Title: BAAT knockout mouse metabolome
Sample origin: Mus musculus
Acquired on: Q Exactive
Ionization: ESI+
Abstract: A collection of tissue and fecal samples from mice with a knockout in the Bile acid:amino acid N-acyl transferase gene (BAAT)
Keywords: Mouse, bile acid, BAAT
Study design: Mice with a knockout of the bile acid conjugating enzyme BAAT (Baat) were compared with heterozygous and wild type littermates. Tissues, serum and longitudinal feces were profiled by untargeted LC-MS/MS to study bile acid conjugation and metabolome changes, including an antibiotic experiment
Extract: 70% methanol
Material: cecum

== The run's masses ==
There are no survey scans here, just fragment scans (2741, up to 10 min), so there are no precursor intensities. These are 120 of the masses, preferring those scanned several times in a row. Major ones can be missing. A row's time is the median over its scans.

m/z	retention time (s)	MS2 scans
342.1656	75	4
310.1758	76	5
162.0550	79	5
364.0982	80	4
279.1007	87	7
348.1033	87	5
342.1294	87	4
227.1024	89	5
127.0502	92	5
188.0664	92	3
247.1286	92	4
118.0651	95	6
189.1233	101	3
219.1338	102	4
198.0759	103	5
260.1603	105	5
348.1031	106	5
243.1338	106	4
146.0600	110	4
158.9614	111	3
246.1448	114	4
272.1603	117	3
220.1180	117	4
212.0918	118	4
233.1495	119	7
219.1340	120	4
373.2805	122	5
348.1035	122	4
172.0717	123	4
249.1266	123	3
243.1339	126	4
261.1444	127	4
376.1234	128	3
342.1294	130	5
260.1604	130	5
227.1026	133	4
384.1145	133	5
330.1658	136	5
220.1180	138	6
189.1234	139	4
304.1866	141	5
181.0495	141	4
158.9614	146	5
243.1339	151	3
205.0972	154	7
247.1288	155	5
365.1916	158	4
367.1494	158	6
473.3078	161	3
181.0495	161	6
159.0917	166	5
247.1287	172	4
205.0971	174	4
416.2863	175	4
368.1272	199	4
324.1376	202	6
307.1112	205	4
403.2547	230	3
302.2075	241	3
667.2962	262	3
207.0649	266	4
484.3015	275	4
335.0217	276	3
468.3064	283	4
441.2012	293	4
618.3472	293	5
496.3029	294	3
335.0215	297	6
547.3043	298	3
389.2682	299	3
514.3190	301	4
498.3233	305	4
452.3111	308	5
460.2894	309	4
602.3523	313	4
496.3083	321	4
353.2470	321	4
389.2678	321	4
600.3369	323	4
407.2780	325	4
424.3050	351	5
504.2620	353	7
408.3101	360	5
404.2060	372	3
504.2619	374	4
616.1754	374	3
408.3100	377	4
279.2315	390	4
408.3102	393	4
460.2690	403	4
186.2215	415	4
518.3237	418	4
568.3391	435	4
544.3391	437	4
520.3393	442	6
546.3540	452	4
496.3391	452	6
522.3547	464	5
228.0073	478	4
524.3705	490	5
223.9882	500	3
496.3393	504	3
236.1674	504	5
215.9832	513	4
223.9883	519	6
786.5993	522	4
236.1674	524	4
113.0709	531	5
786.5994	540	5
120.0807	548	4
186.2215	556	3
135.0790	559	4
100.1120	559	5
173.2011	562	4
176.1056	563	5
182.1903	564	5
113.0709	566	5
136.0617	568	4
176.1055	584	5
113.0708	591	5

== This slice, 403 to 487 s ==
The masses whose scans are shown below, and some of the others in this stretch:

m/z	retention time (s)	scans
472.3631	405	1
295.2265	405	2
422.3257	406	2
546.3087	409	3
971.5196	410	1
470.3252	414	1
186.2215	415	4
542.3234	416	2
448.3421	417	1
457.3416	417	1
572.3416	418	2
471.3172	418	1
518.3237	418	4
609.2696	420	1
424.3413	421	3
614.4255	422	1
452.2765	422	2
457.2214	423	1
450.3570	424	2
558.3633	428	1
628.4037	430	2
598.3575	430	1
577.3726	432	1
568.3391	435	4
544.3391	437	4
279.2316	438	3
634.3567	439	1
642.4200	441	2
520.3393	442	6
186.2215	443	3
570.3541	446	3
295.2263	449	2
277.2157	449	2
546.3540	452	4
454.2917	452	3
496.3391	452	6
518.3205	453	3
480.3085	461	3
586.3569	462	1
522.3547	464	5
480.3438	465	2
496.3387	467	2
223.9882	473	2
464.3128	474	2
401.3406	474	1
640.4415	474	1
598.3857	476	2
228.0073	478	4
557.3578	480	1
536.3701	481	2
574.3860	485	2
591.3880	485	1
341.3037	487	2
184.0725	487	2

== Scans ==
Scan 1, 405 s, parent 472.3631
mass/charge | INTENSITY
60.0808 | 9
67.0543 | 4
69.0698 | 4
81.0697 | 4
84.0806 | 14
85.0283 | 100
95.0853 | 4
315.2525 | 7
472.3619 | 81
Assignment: Fragments are those of a acylcarnitine. Mass fits CAR 19:1;O2, C26H49NO6, as [M+H]+. The places of the oxygens and of any double bond are not determined.
Peak formulas, by exact mass:
  60.0808 C3H10N+
  67.0543 C5H7+
  69.0698 C5H9+
  81.0697 C6H9+
  84.0806 C5H10N+
  85.0283 C4H5O2+
  95.0853 C7H11+
  315.2525 C18H35O4+
  472.3619 precursor

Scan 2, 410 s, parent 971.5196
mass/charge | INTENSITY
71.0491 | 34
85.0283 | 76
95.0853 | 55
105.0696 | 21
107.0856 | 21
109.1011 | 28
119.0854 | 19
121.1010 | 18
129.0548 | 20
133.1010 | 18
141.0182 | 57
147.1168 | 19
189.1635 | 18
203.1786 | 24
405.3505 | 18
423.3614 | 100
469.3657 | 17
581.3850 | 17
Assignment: Likely formula C49H78O19 ([M+H]+, ion C49H79O19+). Confidence 0.93.
Peak formulas, by exact mass:
  71.0491 C4H7O+
  85.0283 C4H5O2+
  95.0853 C7H11+
  105.0696 C8H9+
  107.0856 C8H11+
  109.1011 C8H13+
  119.0854 C9H11+
  121.1010 C9H13+
  129.0548 C6H9O3+
  133.1010 C10H13+
  141.0182 C6H5O4+
  147.1168 C11H15+
  189.1635 C14H21+
  203.1786 C15H23+
  405.3505 C30H45+
  423.3614 C30H47O+
  469.3657 C31H49O3+
  581.3850 C36H53O6+

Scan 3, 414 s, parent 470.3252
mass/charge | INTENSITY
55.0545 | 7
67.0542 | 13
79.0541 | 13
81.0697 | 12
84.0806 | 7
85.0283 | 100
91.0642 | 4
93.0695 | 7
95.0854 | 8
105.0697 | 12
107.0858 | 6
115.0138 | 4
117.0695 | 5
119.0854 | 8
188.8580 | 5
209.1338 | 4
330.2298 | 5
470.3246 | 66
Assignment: Composition C29H44NO4+; not identified further. Confidence 0.94. Class: Fatty Acyls.
Peak formulas, by exact mass:
  55.0545 C4H7+
  67.0542 C5H7+
  79.0541 C6H7+
  81.0697 C6H9+
  84.0806 C5H10N+
  85.0283 C4H5O2+
  93.0695 C7H9+
  95.0854 C7H11+
  105.0697 C8H9+
  107.0858 C8H11+
  117.0695 C9H9+
  119.0854 C9H11+
  470.3246 precursor

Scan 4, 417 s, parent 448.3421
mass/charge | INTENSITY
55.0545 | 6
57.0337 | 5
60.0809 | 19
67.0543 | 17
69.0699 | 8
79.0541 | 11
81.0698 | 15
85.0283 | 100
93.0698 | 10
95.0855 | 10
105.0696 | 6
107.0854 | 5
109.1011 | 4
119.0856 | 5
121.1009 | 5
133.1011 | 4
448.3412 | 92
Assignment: CAR 20:4, C27H45NO4, [M+H]+ (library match). (acylcarnitine).
Peak formulas, by exact mass:
  55.0545 C4H7+
  57.0337 C3H5O+
  60.0809 C3H10N+
  67.0543 C5H7+
  69.0699 C5H9+
  79.0541 C6H7+
  81.0698 C6H9+
  85.0283 C4H5O2+
  93.0698 C7H9+
  95.0855 C7H11+
  105.0696 C8H9+
  107.0854 C8H11+
  109.1011 C8H13+
  119.0856 C9H11+
  121.1009 C9H13+
  133.1011 C10H13+
  448.3412 precursor

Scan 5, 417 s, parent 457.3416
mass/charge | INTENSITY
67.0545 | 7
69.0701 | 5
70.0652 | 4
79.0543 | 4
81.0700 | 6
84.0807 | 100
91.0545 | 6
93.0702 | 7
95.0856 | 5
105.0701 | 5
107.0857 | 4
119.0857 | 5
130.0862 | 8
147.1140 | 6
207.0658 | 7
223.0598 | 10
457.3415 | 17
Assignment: Tentative: FA 22:6 amide of lysine (C28H44N2O3, [M+H]+). (N-acyl amide).
Peak formulas, by exact mass:
  67.0545 C5H7+
  69.0701 C5H9+
  79.0543 C6H7+
  81.0700 C6H9+
  84.0807 C5H10N+
  91.0545 C7H7+
  93.0702 C7H9+
  95.0856 C7H11+
  105.0701 C8H9+
  107.0857 C8H11+
  119.0857 C9H11+
  130.0862 C6H12NO2+
  457.3415 precursor

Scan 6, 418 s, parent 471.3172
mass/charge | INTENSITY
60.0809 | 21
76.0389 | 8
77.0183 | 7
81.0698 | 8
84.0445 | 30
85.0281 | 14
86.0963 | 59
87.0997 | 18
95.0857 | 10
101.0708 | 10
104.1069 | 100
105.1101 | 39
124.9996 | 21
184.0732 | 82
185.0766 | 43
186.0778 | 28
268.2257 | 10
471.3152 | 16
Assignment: Low-mass fragments fit 104.1069 C5H14NO+, 101.0708 C4H9N2O+, 95.0857 C7H11+, 86.0963 C5H12N+, 85.0281 C4H5O2+, 84.0445 C4H6NO+, 81.0698 C6H9+, 76.0389 C2H6NO2+, 60.0809 C3H10N+. Formula: undetermined. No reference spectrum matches.

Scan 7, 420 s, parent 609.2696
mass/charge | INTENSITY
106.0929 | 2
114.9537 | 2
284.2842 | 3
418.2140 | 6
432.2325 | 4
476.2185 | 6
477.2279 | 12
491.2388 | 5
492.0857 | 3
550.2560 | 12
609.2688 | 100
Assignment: Ion formula probably C35H37N4O6+. Confidence 0.66.
Peak formulas, by exact mass:
  432.2325 C31H30NO+
  476.2185 C27H30N3O5+
  477.2279 C30H29N4O2+
  609.2688 precursor

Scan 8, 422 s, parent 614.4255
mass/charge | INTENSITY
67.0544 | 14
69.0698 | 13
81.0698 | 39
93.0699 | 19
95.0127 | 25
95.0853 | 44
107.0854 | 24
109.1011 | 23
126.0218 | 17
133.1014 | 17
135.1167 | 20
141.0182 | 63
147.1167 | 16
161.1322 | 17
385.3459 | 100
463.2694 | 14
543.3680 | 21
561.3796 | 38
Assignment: Likely formula C33H56O9 ([M+NH4]+, ion C33H60NO9+). Confidence 0.89. Class: Steroids and steroid derivatives.
Peak formulas, by exact mass:
  67.0544 C5H7+
  69.0698 C5H9+
  81.0698 C6H9+
  93.0699 C7H9+
  95.0127 C5H3O2+
  95.0853 C7H11+
  107.0854 C8H11+
  109.1011 C8H13+
  133.1014 C10H13+
  135.1167 C10H15+
  141.0182 C6H5O4+
  147.1167 C11H15+
  161.1322 C12H17+
  385.3459 C27H45O+
  543.3680 C33H51O6+
  561.3796 C33H53O7+ (2 H2O + NH3 lost)

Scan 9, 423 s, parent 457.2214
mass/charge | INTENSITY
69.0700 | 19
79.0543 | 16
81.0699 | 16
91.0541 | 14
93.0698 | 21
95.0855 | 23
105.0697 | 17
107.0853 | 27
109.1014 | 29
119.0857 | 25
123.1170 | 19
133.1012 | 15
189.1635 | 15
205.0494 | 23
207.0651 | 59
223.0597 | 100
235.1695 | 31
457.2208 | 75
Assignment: Low-mass fragments fit 133.1012 C10H13+, 123.1170 C9H15+, 119.0857 C9H11+, 109.1014 C8H13+, 107.0853 C8H11+, 105.0697 C8H9+, 95.0855 C7H11+, 93.0698 C7H9+, 91.0541 C7H7+, 81.0699 C6H9+, 79.0543 C6H7+, 69.0700 C5H9+. Formula: undetermined. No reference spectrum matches.

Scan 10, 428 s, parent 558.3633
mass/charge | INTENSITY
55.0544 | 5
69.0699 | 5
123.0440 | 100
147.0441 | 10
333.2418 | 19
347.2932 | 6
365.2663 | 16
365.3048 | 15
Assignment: Likely formula C29H48O9 ([M+NH4]+, ion C29H52NO9+). Confidence 0.93.
Peak formulas, by exact mass:
  55.0544 C4H7+
  69.0699 C5H9+
  123.0440 C7H7O2+
  147.0441 C9H7O2+
  333.2418 C21H33O3+
  347.2932 C23H39O2+
  365.3048 C23H41O3+

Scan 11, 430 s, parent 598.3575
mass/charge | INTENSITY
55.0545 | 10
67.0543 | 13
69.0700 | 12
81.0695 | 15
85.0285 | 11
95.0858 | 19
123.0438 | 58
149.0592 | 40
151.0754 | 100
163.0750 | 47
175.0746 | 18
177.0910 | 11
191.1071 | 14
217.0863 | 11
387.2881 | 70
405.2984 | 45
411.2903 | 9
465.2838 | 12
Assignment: Likely formula C31H48O10 ([M+NH4]+, ion C31H52NO10+). Confidence 0.95.
Peak formulas, by exact mass:
  55.0545 C4H7+
  67.0543 C5H7+
  69.0700 C5H9+
  81.0695 C6H9+
  85.0285 C4H5O2+
  95.0858 C7H11+
  123.0438 C7H7O2+
  149.0592 C9H9O2+
  151.0754 C9H11O2+
  163.0750 C10H11O2+
  175.0746 C11H11O2+
  177.0910 C11H13O2+
  191.1071 C12H15O2+
  217.0863 C13H13O3+
  387.2881 C25H39O3+
  405.2984 C25H41O4+
  465.2838 C26H41O7+

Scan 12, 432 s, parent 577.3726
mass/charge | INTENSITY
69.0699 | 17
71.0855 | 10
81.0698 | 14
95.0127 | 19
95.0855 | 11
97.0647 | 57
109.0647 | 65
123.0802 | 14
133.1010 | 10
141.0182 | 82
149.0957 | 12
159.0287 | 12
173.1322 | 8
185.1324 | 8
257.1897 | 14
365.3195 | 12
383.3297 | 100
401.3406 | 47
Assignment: Likely formula C33H52O8 ([M+H]+, ion C33H53O8+). Confidence 0.94. Class: Steroids and steroid derivatives.
Peak formulas, by exact mass:
  69.0699 C5H9+
  71.0855 C5H11+
  81.0698 C6H9+
  95.0127 C5H3O2+
  95.0855 C7H11+
  97.0647 C6H9O+
  109.0647 C7H9O+
  123.0802 C8H11O+
  133.1010 C10H13+
  141.0182 C6H5O4+
  149.0957 C10H13O+
  159.0287 C6H7O5+
  173.1322 C13H17+
  185.1324 C14H17+
  257.1897 C18H25O+
  365.3195 C27H41+
  383.3297 C27H43O+
  401.3406 C27H45O2+

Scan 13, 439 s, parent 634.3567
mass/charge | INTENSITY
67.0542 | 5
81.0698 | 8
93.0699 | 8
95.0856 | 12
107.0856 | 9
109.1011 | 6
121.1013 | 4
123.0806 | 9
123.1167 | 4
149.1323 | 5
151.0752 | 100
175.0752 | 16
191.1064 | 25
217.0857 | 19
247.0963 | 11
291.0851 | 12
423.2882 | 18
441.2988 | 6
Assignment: Likely formula C34H48O10 ([M+NH4]+, ion C34H52NO10+). Confidence 0.95.
Peak formulas, by exact mass:
  67.0542 C5H7+
  81.0698 C6H9+
  93.0699 C7H9+
  95.0856 C7H11+
  107.0856 C8H11+
  109.1011 C8H13+
  121.1013 C9H13+
  123.0806 C8H11O+
  123.1167 C9H15+
  149.1323 C11H17+
  151.0752 C9H11O2+
  175.0752 C11H11O2+
  191.1064 C12H15O2+
  217.0857 C13H13O3+
  247.0963 C14H15O4+
  291.0851 C15H15O6+
  423.2882 C28H39O3+
  441.2988 C28H41O4+

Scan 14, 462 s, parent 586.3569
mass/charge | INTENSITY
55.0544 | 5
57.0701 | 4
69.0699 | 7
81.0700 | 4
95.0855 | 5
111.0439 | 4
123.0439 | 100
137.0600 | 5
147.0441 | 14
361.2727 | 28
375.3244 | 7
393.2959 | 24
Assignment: Low-mass fragments fit 137.0600 C8H9O2+, 123.0439 C7H7O2+, 69.0699 C5H9+, 55.0544 C4H7+. Formula: undetermined. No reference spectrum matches.

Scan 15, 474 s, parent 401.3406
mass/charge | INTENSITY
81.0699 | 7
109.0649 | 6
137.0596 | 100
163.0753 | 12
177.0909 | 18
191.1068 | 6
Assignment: Composition C27H45O2+; not identified further. Confidence 0.99. Class: Prenol lipids.
Peak formulas, by exact mass:
  81.0699 C6H9+
  109.0649 C7H9O+
  137.0596 C8H9O2+
  163.0753 C10H11O2+
  177.0909 C11H13O2+
  191.1068 C12H15O2+

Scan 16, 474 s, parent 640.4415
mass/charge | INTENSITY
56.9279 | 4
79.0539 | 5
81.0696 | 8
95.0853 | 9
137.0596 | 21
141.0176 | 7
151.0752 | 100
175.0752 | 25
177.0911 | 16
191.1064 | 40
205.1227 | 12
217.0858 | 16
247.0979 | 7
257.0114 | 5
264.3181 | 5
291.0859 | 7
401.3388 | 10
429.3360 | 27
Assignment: Tentative formulas, best first: C35H62NO9+ 0.73. Under C35H62NO9+: assigned ions: 429.3360 C28H45O3+, 291.0859 C15H15O6+, 217.0858 C13H13O3+, 205.1227 C13H17O2+, 191.1064 C12H15O2+, 177.0911 C11H13O2+, 175.0752 C11H11O2+, 151.0752 C9H11O2+, 141.0176 C6H5O4+, 137.0596 C8H9O2+, 95.0853 C7H11+, 81.0696 C6H9+, 79.0539 C6H7+. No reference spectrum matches.

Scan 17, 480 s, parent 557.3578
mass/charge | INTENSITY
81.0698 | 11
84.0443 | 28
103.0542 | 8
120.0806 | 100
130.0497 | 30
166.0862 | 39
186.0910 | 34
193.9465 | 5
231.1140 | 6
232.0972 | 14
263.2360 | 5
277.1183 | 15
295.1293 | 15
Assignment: Composition C32H49N2O6+; not identified further. Confidence 0.93. Class: Carboxylic acids and derivatives.
Peak formulas, by exact mass:
  81.0698 C6H9+
  84.0443 C4H6NO+
  103.0542 C8H7+
  120.0806 C8H10N+
  130.0497 C5H8NO3+
  166.0862 C9H12NO2+
  186.0910 C12H12NO+
  232.0972 C13H14NO3+
  263.2360 C18H31O+
  277.1183 C14H17N2O4+
  295.1293 C14H19N2O5+

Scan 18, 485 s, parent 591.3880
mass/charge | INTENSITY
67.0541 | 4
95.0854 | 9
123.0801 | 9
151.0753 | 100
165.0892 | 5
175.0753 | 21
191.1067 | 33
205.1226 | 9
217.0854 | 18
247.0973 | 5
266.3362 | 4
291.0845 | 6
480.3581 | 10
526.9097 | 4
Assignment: Composition C34H55O8+; not identified further. Confidence 0.95. Class: Prenol lipids.
Peak formulas, by exact mass:
  67.0541 C5H7+
  95.0854 C7H11+
  123.0801 C8H11O+
  151.0753 C9H11O2+
  175.0753 C11H11O2+
  191.1067 C12H15O2+
  205.1226 C13H17O2+
  217.0854 C13H13O3+
  247.0973 C14H15O4+

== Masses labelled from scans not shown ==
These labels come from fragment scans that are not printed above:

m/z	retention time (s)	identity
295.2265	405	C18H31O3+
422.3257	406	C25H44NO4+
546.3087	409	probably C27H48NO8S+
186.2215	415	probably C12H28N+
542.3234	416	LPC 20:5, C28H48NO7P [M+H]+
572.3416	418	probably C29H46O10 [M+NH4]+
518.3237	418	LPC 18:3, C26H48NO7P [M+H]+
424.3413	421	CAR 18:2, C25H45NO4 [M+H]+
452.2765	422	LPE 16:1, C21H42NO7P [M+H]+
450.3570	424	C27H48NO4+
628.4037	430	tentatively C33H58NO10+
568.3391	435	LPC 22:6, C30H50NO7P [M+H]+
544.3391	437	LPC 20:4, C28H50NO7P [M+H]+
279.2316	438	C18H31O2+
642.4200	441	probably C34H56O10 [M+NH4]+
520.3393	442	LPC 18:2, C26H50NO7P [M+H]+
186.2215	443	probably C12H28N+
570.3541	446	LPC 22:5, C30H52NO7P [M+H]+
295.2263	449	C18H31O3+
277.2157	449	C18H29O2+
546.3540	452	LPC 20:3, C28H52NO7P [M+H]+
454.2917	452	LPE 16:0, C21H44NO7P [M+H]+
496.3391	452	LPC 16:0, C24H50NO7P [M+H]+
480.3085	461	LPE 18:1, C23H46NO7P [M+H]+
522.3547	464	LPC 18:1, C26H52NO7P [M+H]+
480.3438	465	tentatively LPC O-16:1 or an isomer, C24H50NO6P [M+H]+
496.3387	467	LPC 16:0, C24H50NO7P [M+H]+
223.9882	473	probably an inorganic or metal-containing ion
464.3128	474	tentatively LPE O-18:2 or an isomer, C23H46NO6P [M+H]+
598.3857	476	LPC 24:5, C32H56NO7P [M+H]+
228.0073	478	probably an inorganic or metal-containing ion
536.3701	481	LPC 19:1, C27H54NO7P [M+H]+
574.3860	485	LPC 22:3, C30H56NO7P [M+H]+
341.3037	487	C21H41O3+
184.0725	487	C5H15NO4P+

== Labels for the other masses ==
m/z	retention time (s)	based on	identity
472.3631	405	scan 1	CAR 19:1;O2, C26H49NO6 [M+H]+
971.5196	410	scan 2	probably C49H78O19 [M+H]+
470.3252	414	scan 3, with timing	C29H44NO4+, though it may just be [M+Na]+ of the molecule that gives 448.3421 (putatively CAR 20:4)
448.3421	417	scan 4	putatively CAR 20:4, C27H45NO4 [M+H]+
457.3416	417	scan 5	tentatively FA 22:6 amide of lysine or an isomer, C28H44N2O3 [M+H]+
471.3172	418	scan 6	not assigned
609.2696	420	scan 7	tentatively C35H37N4O6+
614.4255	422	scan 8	probably C33H56O9 [M+NH4]+
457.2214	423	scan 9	not assigned
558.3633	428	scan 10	probably C29H48O9 [M+NH4]+
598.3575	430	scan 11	probably C31H48O10 [M+NH4]+
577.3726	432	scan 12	probably C33H52O8 [M+H]+
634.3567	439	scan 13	probably C34H48O10 [M+NH4]+
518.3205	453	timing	probably [M+Na]+ of the molecule that gives 496.3391 (LPC 16:0)
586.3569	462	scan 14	not assigned
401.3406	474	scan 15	C27H45O2+
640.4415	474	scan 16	not assigned
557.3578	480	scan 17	C32H49N2O6+
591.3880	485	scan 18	C34H55O8+

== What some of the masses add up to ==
- At 452 s, 2 masses probably come from one molecule, LPC 16:0 (C24H50NO7P): 496.3391 [M+H]+ and 518.3205 [M+Na]+.